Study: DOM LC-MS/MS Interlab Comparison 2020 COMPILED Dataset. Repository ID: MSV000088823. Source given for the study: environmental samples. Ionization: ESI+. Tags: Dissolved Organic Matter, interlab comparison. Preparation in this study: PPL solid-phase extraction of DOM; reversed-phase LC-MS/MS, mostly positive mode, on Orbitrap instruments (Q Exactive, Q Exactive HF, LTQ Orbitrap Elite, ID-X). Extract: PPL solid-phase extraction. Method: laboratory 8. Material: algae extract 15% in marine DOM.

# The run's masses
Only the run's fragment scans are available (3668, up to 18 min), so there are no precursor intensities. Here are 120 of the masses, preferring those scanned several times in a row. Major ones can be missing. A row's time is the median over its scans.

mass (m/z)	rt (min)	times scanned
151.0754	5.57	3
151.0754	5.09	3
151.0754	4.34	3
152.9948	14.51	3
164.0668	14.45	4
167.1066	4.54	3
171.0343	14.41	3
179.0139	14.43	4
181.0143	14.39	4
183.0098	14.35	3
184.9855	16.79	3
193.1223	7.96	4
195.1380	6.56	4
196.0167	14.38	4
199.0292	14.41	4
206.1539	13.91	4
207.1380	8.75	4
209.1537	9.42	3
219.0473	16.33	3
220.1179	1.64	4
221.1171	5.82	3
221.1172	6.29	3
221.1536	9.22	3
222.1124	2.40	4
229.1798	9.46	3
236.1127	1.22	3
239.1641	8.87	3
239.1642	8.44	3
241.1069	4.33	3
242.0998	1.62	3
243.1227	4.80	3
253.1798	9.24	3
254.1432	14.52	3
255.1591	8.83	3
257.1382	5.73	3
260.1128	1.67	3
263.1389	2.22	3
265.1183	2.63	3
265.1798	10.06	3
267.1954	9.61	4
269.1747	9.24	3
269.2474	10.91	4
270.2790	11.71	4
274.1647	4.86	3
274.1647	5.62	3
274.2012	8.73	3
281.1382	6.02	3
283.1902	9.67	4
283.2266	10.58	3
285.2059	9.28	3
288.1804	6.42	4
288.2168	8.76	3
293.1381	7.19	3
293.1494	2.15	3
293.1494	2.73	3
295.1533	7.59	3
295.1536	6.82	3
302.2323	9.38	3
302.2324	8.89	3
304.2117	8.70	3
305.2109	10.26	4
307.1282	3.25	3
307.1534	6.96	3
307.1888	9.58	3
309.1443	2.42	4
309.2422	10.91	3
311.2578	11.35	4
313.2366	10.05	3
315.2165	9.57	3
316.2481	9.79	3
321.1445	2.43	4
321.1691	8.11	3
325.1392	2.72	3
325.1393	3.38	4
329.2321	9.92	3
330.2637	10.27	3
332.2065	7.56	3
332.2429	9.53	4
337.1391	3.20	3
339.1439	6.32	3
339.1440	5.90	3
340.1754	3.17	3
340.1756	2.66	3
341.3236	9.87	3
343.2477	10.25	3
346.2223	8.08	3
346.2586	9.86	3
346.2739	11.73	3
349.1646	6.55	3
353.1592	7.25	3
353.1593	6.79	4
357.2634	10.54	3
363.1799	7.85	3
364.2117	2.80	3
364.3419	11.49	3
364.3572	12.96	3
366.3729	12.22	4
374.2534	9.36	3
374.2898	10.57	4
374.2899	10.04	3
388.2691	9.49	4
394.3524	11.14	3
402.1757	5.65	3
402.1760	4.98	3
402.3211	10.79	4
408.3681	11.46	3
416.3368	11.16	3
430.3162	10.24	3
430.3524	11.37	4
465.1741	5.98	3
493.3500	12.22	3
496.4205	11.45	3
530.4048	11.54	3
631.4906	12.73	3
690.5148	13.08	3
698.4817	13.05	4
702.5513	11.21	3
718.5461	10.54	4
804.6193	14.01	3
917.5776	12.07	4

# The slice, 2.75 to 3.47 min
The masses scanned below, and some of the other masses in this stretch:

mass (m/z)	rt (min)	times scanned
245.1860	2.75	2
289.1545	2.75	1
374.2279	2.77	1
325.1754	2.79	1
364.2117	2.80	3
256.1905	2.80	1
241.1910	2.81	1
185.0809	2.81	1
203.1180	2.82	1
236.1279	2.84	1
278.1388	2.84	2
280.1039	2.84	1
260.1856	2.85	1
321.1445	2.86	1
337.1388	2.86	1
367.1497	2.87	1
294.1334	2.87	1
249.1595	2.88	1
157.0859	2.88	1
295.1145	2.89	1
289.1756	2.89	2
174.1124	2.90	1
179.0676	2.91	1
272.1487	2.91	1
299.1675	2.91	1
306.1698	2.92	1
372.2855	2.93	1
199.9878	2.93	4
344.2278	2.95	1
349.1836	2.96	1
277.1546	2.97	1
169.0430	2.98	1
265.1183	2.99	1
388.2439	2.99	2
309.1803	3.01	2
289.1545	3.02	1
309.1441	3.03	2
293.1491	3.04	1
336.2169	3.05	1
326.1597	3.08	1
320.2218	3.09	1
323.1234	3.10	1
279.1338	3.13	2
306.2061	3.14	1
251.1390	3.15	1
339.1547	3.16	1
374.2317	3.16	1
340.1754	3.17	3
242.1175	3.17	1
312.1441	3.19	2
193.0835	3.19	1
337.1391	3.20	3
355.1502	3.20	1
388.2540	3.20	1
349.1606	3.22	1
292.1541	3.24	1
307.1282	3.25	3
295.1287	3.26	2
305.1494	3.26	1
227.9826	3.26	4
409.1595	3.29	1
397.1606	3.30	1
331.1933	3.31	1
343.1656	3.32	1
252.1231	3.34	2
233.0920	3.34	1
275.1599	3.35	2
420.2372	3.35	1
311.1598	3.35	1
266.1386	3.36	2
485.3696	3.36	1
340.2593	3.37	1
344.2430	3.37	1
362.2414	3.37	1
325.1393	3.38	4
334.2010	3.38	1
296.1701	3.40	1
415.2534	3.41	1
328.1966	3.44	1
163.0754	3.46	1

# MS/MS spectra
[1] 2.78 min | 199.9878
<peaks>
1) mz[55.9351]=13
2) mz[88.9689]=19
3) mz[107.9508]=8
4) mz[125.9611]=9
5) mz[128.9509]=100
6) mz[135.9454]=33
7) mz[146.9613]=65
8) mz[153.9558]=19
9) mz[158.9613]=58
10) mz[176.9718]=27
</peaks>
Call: Reads as inorganic or metal-containing ion.

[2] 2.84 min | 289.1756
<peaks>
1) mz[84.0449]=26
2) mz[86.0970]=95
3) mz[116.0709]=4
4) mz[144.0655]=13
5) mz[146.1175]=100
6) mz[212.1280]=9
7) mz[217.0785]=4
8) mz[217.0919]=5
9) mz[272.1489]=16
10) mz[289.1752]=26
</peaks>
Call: Ion C13H25N2O5+, likely [M+H]+ of C13H24N2O5; structure open. Likely class: Carboxylic acids and derivatives.
Candidates for C13H24N2O5 [M+H]+, with the chance of each: COC(=O)C(N)CCC(=O)NC(CC(C)C)C(=O)OC (in silico) 0.13; none of these 0.87
Annotated peaks: m/z 84.0449 C4H6NO+; m/z 86.0970 C5H12N+; m/z 144.0655 C6H10NO3+; m/z 146.1175 C7H16NO2+; m/z 212.1280 C11H18NO3+; m/z 272.1489 C13H22NO5+; m/z 289.1752 precursor

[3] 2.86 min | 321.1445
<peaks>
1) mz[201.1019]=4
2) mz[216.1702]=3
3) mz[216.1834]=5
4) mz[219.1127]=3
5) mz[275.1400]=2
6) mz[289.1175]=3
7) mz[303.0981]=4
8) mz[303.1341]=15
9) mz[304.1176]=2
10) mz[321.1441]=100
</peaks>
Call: Ion C16H21N2O5+, likely [M+H]+ of C16H20N2O5; structure open.
Annotated peaks: m/z 201.1019 C12H13N2O+; m/z 219.1127 C12H15N2O2+; m/z 275.1400 C15H19N2O3+; m/z 303.1341 C16H19N2O4+; m/z 321.1441 precursor

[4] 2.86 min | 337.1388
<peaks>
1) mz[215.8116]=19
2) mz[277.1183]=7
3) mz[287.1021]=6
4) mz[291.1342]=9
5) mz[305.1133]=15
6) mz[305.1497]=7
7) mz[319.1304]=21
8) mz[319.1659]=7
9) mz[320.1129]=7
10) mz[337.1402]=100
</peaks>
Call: Ion formula probably C16H21N2O6+.
Annotated peaks: m/z 277.1183 C14H17N2O4+; m/z 291.1342 C15H19N2O4+; m/z 305.1133 C15H17N2O5+; m/z 319.1304 C16H19N2O5+; m/z 320.1129 C16H18NO6+; m/z 337.1402 precursor

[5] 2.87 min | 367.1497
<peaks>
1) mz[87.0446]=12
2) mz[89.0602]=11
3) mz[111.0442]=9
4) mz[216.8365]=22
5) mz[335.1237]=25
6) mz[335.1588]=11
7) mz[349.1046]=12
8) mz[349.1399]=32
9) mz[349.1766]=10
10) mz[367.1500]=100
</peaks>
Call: Ion C17H23N2O7+, likely [M+H]+ of C17H22N2O7; structure open.
Annotated peaks: m/z 87.0446 C4H7O2+; m/z 89.0602 C4H9O2+; m/z 111.0442 C6H7O2+; m/z 335.1237 C16H19N2O6+; m/z 349.1399 C17H21N2O6+; m/z 367.1500 precursor

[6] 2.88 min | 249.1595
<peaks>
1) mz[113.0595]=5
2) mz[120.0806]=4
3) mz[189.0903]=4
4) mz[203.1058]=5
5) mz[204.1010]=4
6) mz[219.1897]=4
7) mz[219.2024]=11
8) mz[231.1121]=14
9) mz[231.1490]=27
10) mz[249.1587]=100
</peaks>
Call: Losses from the precursor: H2O to 231.1490. Low-mass fragments fit 120.0806 C8H10N+, 113.0595 C6H9O2+.

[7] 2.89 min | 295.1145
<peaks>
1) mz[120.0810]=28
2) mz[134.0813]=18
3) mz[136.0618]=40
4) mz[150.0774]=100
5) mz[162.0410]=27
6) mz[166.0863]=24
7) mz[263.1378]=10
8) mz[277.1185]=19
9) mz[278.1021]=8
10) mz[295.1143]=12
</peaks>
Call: Ion C11H15N6O4+, likely [M+H]+ of C11H14N6O4; structure open.
Candidates for C11H14N6O4 [M+H]+, with the chance of each: NC(=O)Nc1ncnc2c1ncn2C1CC(O)C(CO)O1 0.23; none of these 0.77
Annotated peaks: m/z 120.0810 C8H10N+; m/z 134.0813 C5H12NO3+; m/z 136.0618 C5H6N5+; m/z 162.0410 C6H4N5O+; m/z 295.1143 precursor

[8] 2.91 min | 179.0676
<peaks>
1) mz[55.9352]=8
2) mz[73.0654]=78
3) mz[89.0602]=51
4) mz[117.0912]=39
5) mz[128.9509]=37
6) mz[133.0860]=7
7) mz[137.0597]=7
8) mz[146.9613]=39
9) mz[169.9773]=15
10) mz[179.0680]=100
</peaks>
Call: Ion formula probably C8H12NaO3+. This scan alone may not settle the call.

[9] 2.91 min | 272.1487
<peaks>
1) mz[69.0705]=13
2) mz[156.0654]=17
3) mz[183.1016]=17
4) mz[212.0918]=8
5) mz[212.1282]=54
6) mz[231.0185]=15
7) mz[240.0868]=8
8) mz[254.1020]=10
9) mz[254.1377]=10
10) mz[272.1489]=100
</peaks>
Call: Elutes with scan 2, and together they fit one molecule, C13H24N2O5, as [M+H]+ there and [M+H-NH3]+ here. The ion is then C13H22NO5+.
Annotated peaks: m/z 69.0705 C5H9+; m/z 156.0654 C7H10NO3+; m/z 183.1016 C10H15O3+; m/z 212.0918 C10H14NO4+; m/z 212.1282 C11H18NO3+; m/z 272.1489 precursor

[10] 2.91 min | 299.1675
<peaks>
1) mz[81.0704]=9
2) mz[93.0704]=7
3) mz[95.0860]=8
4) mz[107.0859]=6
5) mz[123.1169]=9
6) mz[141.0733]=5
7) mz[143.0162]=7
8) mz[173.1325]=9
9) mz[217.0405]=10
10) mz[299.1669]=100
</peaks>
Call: Ion formula probably C16H27O3S+.
Annotated peaks: m/z 81.0704 C6H9+; m/z 93.0704 C7H9+; m/z 95.0860 C7H11+; m/z 107.0859 C8H11+; m/z 123.1169 C9H15+; m/z 141.0733 C8H13S+; m/z 143.0162 C6H7O2S+; m/z 173.1325 C13H17+; m/z 299.1669 precursor

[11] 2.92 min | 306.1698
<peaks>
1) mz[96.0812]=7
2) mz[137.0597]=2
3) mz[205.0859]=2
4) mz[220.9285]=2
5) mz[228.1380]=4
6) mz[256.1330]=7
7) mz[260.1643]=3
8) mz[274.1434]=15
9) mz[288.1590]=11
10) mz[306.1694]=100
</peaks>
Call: Ion C17H24NO4+, likely [M+H]+ of C17H23NO4; structure open.
Annotated peaks: m/z 96.0812 C6H10N+; m/z 137.0597 C8H9O2+; m/z 205.0859 C12H13O3+; m/z 228.1380 C15H18NO+; m/z 256.1330 C16H18NO2+; m/z 260.1643 C16H22NO2+; m/z 274.1434 C16H20NO3+; m/z 306.1694 precursor

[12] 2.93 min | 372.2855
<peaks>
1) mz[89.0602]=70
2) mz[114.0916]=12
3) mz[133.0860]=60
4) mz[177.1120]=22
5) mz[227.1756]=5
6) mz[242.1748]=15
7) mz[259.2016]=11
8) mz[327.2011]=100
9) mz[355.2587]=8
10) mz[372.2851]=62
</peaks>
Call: Ion formula probably C19H38N3O4+.
Annotated peaks: m/z 114.0916 C6H12NO+; m/z 227.1756 C12H23N2O2+; m/z 242.1748 C13H24NO3+; m/z 259.2016 C13H27N2O3+; m/z 372.2851 precursor

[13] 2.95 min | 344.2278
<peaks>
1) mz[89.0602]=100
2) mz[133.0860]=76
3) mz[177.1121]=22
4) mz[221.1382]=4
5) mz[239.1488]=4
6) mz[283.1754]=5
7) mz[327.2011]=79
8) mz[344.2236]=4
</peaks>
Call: [M+NH4]+ of C14H30O8: heptaethylene glycol, OCCOCCOCCOCCOCCOCCOCCO. Likely class: Organooxygen compounds.
Candidates for C14H30O8 [M+NH4]+, with the chance of each: heptaethylene glycol, OCCOCCOCCOCCOCCOCCOCCO 0.96; none of these 0.04
Annotated peaks: m/z 89.0602 C4H9O2+ from *CCOCCO; m/z 133.0860 C6H13O3+ from *CCOCCOCCO; m/z 177.1121 C8H17O4+ from *CCOCCOCCOCCO; m/z 283.1754 C12H27O7+ from *OCCOCCOCCOCCOCCOCCO; m/z 327.2011 C14H31O8+

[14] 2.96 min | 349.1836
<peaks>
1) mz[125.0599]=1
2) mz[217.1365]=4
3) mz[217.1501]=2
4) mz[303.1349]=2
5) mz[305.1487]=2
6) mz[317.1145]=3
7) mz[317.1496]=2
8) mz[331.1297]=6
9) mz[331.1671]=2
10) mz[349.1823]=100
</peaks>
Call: Elutes with scan 13, and together they fit one molecule, C14H30O8, as [M+NH4]+ there and [M+Na]+ here. So this ion is probably C14H30NaO8+.

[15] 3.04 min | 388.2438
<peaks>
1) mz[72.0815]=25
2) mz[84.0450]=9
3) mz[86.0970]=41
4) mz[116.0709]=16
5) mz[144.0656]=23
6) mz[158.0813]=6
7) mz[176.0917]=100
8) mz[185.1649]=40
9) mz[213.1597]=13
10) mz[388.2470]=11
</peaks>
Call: Ion C18H34N3O6+, likely [M+H]+ of C18H33N3O6; structure open. Likely class: Polypeptides.
Annotated peaks: m/z 72.0815 C4H10N+; m/z 84.0450 C4H6NO+; m/z 86.0970 C5H12N+; m/z 116.0709 C5H10NO2+; m/z 144.0656 C6H10NO3+; m/z 158.0813 C7H12NO3+; m/z 176.0917 C7H14NO4+; m/z 185.1649 C10H21N2O+; m/z 213.1597 C11H21N2O2+; m/z 388.2470 precursor

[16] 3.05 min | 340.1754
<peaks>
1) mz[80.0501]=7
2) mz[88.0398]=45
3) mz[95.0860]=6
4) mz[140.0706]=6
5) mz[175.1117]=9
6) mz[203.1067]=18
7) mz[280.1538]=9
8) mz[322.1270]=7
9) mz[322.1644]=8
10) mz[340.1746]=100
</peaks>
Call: Ion C17H26NO6+, likely [M+H]+ of C17H25NO6; structure open.
Annotated peaks: m/z 80.0501 C5H6N+; m/z 88.0398 C3H6NO2+; m/z 95.0860 C7H11+; m/z 140.0706 C7H10NO2+; m/z 175.1117 C12H15O+; m/z 203.1067 C13H15O2+; m/z 340.1746 precursor

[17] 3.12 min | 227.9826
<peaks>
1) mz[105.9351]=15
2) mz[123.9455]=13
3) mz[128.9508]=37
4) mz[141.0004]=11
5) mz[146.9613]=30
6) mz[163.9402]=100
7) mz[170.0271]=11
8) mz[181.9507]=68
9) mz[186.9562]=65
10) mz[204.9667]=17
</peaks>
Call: Reads as inorganic or metal-containing ion.

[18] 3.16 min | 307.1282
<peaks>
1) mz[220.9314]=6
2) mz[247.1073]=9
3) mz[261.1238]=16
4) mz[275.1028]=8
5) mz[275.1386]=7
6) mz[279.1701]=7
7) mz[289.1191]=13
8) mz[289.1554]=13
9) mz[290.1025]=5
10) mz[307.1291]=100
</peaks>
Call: Composition C15H19N2O5+; not identified further.
Annotated peaks: m/z 247.1073 C13H15N2O3+; m/z 261.1238 C14H17N2O3+; m/z 275.1028 C14H15N2O4+; m/z 289.1191 C15H17N2O4+; m/z 290.1025 C15H16NO5+; m/z 307.1291 precursor

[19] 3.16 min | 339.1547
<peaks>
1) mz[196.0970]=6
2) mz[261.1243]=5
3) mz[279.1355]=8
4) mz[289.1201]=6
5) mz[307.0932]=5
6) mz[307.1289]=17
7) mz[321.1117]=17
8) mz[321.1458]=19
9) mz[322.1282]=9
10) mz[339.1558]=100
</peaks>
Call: Composition C16H23N2O6+; not identified further.
Annotated peaks: m/z 196.0970 C10H14NO3+; m/z 261.1243 C14H17N2O3+; m/z 279.1355 C14H19N2O4+; m/z 307.1289 C15H19N2O5+; m/z 321.1458 C16H21N2O5+; m/z 322.1282 C16H20NO6+; m/z 339.1558 precursor

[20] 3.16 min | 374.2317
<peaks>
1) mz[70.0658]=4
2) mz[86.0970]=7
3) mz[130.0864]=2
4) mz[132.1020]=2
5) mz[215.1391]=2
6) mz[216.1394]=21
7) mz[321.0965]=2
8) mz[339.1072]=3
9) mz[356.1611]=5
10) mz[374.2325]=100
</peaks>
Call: Low-mass fragments fit 132.1020 C6H14NO2+, 130.0864 C6H12NO2+, 86.0970 C5H12N+. Possible markers: 86.0970 (leucine or isoleucine immonium). Ranked ion formulas (unconfirmed): C22H32NO4+, score 0.47.

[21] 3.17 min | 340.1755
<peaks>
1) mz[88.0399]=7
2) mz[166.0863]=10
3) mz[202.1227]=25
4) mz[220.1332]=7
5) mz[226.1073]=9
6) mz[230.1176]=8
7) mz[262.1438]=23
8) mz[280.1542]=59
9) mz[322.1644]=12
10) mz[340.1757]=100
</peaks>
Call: Ion C17H26NO6+, likely [M+H]+ of C17H25NO6; structure open. Likely class: Carboxylic acids and derivatives.
Annotated peaks: m/z 88.0399 C3H6NO2+; m/z 166.0863 C9H12NO2+; m/z 202.1227 C13H16NO+; m/z 220.1332 C13H18NO2+; m/z 226.1073 C11H16NO4+; m/z 230.1176 C14H16NO2+; m/z 262.1438 C15H20NO3+; m/z 280.1542 C15H22NO4+; m/z 340.1757 precursor

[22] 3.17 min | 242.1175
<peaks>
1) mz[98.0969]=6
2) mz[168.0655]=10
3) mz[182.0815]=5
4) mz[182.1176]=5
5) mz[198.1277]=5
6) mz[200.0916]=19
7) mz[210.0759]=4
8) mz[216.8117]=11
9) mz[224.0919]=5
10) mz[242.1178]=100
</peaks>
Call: Ion formula probably C15H16NO2+. This scan alone may not settle the call.

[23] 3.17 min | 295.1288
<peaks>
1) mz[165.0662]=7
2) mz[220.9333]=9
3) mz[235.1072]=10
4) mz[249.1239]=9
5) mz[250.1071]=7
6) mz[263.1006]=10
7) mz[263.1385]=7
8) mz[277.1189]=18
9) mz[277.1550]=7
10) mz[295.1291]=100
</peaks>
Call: Composition C14H19N2O5+; not identified further.
Candidates for C14H18N2O5 [M+H]+, with the chance of each: NC(=O)CCC(NC(Cc1ccccc1)C(=O)O)C(=O)O 0.24; Glutamylphenylalanine, NC(CCC(=O)NC(Cc1ccccc1)C(=O)O)C(=O)O 0.03; none of these 0.73
Annotated peaks: m/z 165.0662 C8H9N2O2+; m/z 249.1239 C13H17N2O3+; m/z 250.1071 C13H16NO4+; m/z 277.1189 C14H17N2O4+; m/z 295.1291 precursor

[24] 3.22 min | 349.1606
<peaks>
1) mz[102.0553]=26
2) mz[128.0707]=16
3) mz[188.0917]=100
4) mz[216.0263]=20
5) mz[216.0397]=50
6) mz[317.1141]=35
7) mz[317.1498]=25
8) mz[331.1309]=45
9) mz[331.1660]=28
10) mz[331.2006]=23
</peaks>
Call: [M+H]+ of C14H24N2O8; a weak lead is O=C(O)CCN(CCC(=O)O)CCN(CCC(=O)O)CCC(=O)O or something close to it.

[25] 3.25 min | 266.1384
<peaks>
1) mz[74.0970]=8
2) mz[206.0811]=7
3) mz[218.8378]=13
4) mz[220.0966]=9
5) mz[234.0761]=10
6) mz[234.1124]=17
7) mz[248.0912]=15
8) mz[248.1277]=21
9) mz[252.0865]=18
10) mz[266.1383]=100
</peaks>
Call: Composition C14H20NO4+; not identified further.
Annotated peaks: m/z 74.0970 C4H12N+; m/z 206.0811 C11H12NO3+; m/z 220.0966 C12H14NO3+; m/z 234.1124 C13H16NO3+; m/z 248.1277 C14H18NO3+; m/z 266.1383 precursor

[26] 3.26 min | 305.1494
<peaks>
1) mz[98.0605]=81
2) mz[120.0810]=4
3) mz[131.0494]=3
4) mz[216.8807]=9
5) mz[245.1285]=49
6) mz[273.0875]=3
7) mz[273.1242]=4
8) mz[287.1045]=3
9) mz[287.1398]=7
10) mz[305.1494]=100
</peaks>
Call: Composition C16H21N2O4+; not identified further. Likely class: Carboxylic acids and derivatives.
Annotated peaks: m/z 98.0605 C5H8NO+; m/z 120.0810 C8H10N+; m/z 245.1285 C14H17N2O2+; m/z 273.1242 C15H17N2O3+; m/z 287.1398 C16H19N2O3+; m/z 305.1494 precursor

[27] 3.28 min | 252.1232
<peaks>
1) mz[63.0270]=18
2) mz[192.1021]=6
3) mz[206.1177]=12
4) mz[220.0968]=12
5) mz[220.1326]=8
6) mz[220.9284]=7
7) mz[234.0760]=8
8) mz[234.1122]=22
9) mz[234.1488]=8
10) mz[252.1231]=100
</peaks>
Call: Composition C13H18NO4+; not identified further.
Annotated peaks: m/z 192.1021 C11H14NO2+; m/z 206.1177 C12H16NO2+; m/z 220.0968 C12H14NO3+; m/z 234.1122 C13H16NO3+; m/z 252.1231 precursor

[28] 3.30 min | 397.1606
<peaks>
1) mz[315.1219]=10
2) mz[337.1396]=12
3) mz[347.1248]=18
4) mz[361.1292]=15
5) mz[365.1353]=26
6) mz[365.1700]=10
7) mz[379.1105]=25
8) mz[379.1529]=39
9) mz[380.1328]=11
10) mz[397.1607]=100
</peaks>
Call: Ion formula probably C18H25N2O8+. Another ion of the same compound would help confirm this.

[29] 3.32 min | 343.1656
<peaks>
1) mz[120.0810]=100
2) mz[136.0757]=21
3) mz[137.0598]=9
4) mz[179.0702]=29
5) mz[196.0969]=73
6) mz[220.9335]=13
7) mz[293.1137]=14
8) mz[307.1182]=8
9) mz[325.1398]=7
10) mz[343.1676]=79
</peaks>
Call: Ion formula probably C19H23N2O4+.
Annotated peaks: m/z 120.0810 C8H10N+; m/z 136.0757 C8H10NO+; m/z 137.0598 C8H9O2+; m/z 179.0702 C10H11O3+; m/z 196.0969 C10H14NO3+; m/z 343.1676 precursor

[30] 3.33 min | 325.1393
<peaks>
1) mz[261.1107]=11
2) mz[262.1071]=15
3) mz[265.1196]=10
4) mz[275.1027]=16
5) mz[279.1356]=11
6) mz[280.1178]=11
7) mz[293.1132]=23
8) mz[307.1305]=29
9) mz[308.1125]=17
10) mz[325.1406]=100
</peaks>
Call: Composition C15H21N2O6+; not identified further.
Annotated peaks: m/z 262.1071 C14H16NO4+; m/z 265.1196 C13H17N2O4+; m/z 275.1027 C14H15N2O4+; m/z 279.1356 C14H19N2O4+; m/z 280.1178 C14H18NO5+; m/z 293.1132 C14H17N2O5+; m/z 307.1305 C15H19N2O5+; m/z 325.1406 precursor

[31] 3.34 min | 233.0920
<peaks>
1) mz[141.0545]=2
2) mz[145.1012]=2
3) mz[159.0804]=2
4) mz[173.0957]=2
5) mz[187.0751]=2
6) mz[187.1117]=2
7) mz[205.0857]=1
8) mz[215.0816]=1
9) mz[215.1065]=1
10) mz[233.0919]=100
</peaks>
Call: Ion C12H13N2O3+, likely [M+H]+ of C12H12N2O3; structure open. This scan alone may not settle the call.
Candidates for C12H12N2O3 [M+H]+, with the chance of each: nalidixic acid, CCn1cc(C(=O)O)c(=O)c2ccc(C)nc21 0.31; none of these 0.69
Annotated peaks: m/z 141.0545 C7H9O3+; m/z 145.1012 C11H13+; m/z 159.0804 C11H11O+; m/z 215.0816 C12H11N2O2+; m/z 233.0919 precursor

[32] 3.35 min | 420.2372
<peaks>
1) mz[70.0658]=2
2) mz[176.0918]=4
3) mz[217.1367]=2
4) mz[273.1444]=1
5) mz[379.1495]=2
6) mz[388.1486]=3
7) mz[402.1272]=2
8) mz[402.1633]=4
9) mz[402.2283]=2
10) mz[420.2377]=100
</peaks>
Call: Losses from the precursor: H2O to 402.2283. Low-mass fragments fit 70.0658 C4H8N+. Possible markers: 70.0658 (proline immonium).

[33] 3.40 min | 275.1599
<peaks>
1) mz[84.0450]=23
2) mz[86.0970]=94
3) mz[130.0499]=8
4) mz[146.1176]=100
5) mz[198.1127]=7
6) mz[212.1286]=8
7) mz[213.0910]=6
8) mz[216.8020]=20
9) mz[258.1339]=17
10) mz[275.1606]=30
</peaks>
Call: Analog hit: gamma-Glutamylleucine | CC(C)CC(NC(=O)CCC(N)C(=O)O)C(=O)O | [M+H]+ | delta +14.0157 | +CH2. So [M+H]+ of C12H22N2O5. Suggests one more CH2 (methylated form or homolog). The formula is firmer than the structure.
Annotated peaks: m/z 84.0450 C4H6NO+; m/z 86.0970 C5H12N+; m/z 130.0499 C5H8NO3+; m/z 146.1176 C7H16NO2+; m/z 198.1127 C10H16NO3+; m/z 212.1286 C11H18NO3+; m/z 258.1339 C12H20NO5+; m/z 275.1606 precursor

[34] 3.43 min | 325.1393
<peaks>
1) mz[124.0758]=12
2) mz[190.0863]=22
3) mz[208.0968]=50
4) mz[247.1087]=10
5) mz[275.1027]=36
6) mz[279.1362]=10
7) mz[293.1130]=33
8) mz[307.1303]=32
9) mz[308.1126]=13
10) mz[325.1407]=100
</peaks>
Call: Ion C15H21N2O6+, likely [M+H]+ of C15H20N2O6; structure open.
Annotated peaks: m/z 124.0758 C7H10NO+; m/z 190.0863 C11H12NO2+; m/z 208.0968 C11H14NO3+; m/z 247.1087 C13H15N2O3+; m/z 275.1027 C14H15N2O4+; m/z 293.1130 C14H17N2O5+; m/z 307.1303 C15H19N2O5+; m/z 308.1126 C15H18NO6+; m/z 325.1407 precursor

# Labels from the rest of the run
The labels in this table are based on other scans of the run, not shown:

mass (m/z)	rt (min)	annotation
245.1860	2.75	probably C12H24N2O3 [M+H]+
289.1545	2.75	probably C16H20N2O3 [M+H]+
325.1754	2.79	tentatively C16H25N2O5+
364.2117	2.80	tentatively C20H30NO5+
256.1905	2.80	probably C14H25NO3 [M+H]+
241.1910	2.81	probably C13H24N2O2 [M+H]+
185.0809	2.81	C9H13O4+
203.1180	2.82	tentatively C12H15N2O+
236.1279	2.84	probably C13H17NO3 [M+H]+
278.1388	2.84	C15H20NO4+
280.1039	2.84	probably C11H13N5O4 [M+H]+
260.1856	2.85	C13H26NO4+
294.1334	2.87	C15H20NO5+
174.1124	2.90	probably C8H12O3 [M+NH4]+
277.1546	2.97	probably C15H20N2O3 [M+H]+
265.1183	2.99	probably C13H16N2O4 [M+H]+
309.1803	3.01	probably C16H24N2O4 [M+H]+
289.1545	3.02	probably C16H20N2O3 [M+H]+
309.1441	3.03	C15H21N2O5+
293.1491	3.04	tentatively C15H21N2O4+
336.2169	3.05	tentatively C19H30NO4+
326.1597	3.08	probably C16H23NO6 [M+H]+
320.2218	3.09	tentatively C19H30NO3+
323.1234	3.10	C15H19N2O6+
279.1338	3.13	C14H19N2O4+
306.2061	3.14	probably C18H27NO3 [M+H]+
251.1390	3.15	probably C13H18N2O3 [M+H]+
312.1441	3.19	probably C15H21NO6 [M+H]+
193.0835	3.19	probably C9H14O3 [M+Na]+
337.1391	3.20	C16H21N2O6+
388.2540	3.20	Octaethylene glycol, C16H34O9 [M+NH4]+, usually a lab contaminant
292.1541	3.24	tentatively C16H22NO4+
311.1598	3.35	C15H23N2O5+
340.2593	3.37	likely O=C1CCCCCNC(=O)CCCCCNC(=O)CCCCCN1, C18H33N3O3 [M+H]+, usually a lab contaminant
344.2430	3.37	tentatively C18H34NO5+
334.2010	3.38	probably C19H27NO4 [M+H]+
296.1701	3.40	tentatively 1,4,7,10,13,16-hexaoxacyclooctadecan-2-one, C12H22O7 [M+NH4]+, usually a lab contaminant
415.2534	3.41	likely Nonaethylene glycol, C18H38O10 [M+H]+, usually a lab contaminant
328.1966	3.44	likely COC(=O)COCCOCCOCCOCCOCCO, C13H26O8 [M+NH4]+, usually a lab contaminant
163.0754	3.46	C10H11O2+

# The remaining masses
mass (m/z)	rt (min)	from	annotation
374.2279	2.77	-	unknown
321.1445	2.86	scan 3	probably C16H20N2O5 [M+H]+
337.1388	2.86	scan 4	tentatively C16H21N2O6+
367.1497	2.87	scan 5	probably C17H22N2O7 [M+H]+
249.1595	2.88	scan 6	unknown
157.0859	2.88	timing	probably [M+H]+ of the molecule that gives 174.1124 (C8H12O3)
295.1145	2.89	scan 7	probably C11H14N6O4 [M+H]+
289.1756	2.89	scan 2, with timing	probably [M+NH4]+ of the molecule that gives 272.1487 (C13H21NO5)
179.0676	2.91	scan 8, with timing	probably [M+Na]+ of the molecule that gives 174.1124 (C8H12O3)
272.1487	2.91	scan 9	probably C13H21NO5 [M+H]+
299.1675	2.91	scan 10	tentatively C16H27O3S+
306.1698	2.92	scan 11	probably C17H23NO4 [M+H]+
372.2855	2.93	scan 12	tentatively C19H38N3O4+
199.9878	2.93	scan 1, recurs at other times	probably an inorganic or metal-containing ion (perhaps background, or a peak's tail)
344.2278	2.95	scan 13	heptaethylene glycol, C14H30O8 [M+NH4]+, usually a lab contaminant
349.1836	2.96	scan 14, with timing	probably [M+Na]+ of the molecule that gives 344.2278 (heptaethylene glycol), usually a lab contaminant
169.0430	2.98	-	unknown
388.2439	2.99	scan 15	probably C18H33N3O6 [M+H]+
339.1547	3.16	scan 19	C16H23N2O6+
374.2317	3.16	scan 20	unknown
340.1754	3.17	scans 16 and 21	probably C17H25NO6 [M+H]+
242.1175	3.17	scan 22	tentatively C15H16NO2+
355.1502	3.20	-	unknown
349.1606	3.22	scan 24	tentatively O=C(O)CCN(CCC(=O)O)CCN(CCC(=O)O)CCC(=O)O or an isomer, C14H24N2O8 [M+H]+, usually a lab contaminant
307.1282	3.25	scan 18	C15H19N2O5+
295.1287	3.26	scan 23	C14H19N2O5+
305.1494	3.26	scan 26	C16H21N2O4+
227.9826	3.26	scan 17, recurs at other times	probably an inorganic or metal-containing ion (perhaps background, or a peak's tail)
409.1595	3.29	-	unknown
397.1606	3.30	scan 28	tentatively C18H25N2O8+
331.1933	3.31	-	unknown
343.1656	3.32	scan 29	tentatively C19H23N2O4+
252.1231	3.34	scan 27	C13H18NO4+
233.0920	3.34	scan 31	probably C12H12N2O3 [M+H]+
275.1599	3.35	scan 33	probably C12H22N2O5 [M+H]+
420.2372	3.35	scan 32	unknown
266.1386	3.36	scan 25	C14H20NO4+
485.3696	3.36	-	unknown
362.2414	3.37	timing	probably [M+Na]+ of the molecule that gives 340.2593 (likely O=C1CCCCCNC(=O)CCCCCNC(=O)CCCCCN1), usually a lab contaminant
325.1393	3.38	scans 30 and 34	probably C15H20N2O6 [M+H]+

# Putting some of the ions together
- At 2.90 min, 3 masses probably come from one molecule, C8H12O3: 174.1124 [M+NH4]+, 157.0859 [M+H]+ and 179.0676 [M+Na]+.
- At 2.91 min, 2 masses probably come from one molecule, C13H21NO5: 272.1487 [M+H]+ and 289.1756 [M+NH4]+.
- At 2.95 min, 2 masses probably come from one molecule, heptaethylene glycol (C14H30O8), usually a lab contaminant: 344.2278 [M+NH4]+ and 349.1836 [M+Na]+.
- At 3.37 min, 2 masses probably come from one molecule, likely O=C1CCCCCNC(=O)CCCCCNC(=O)CCCCCN1 (C18H33N3O3), usually a lab contaminant: 340.2593 [M+H]+ and 362.2414 [M+Na]+.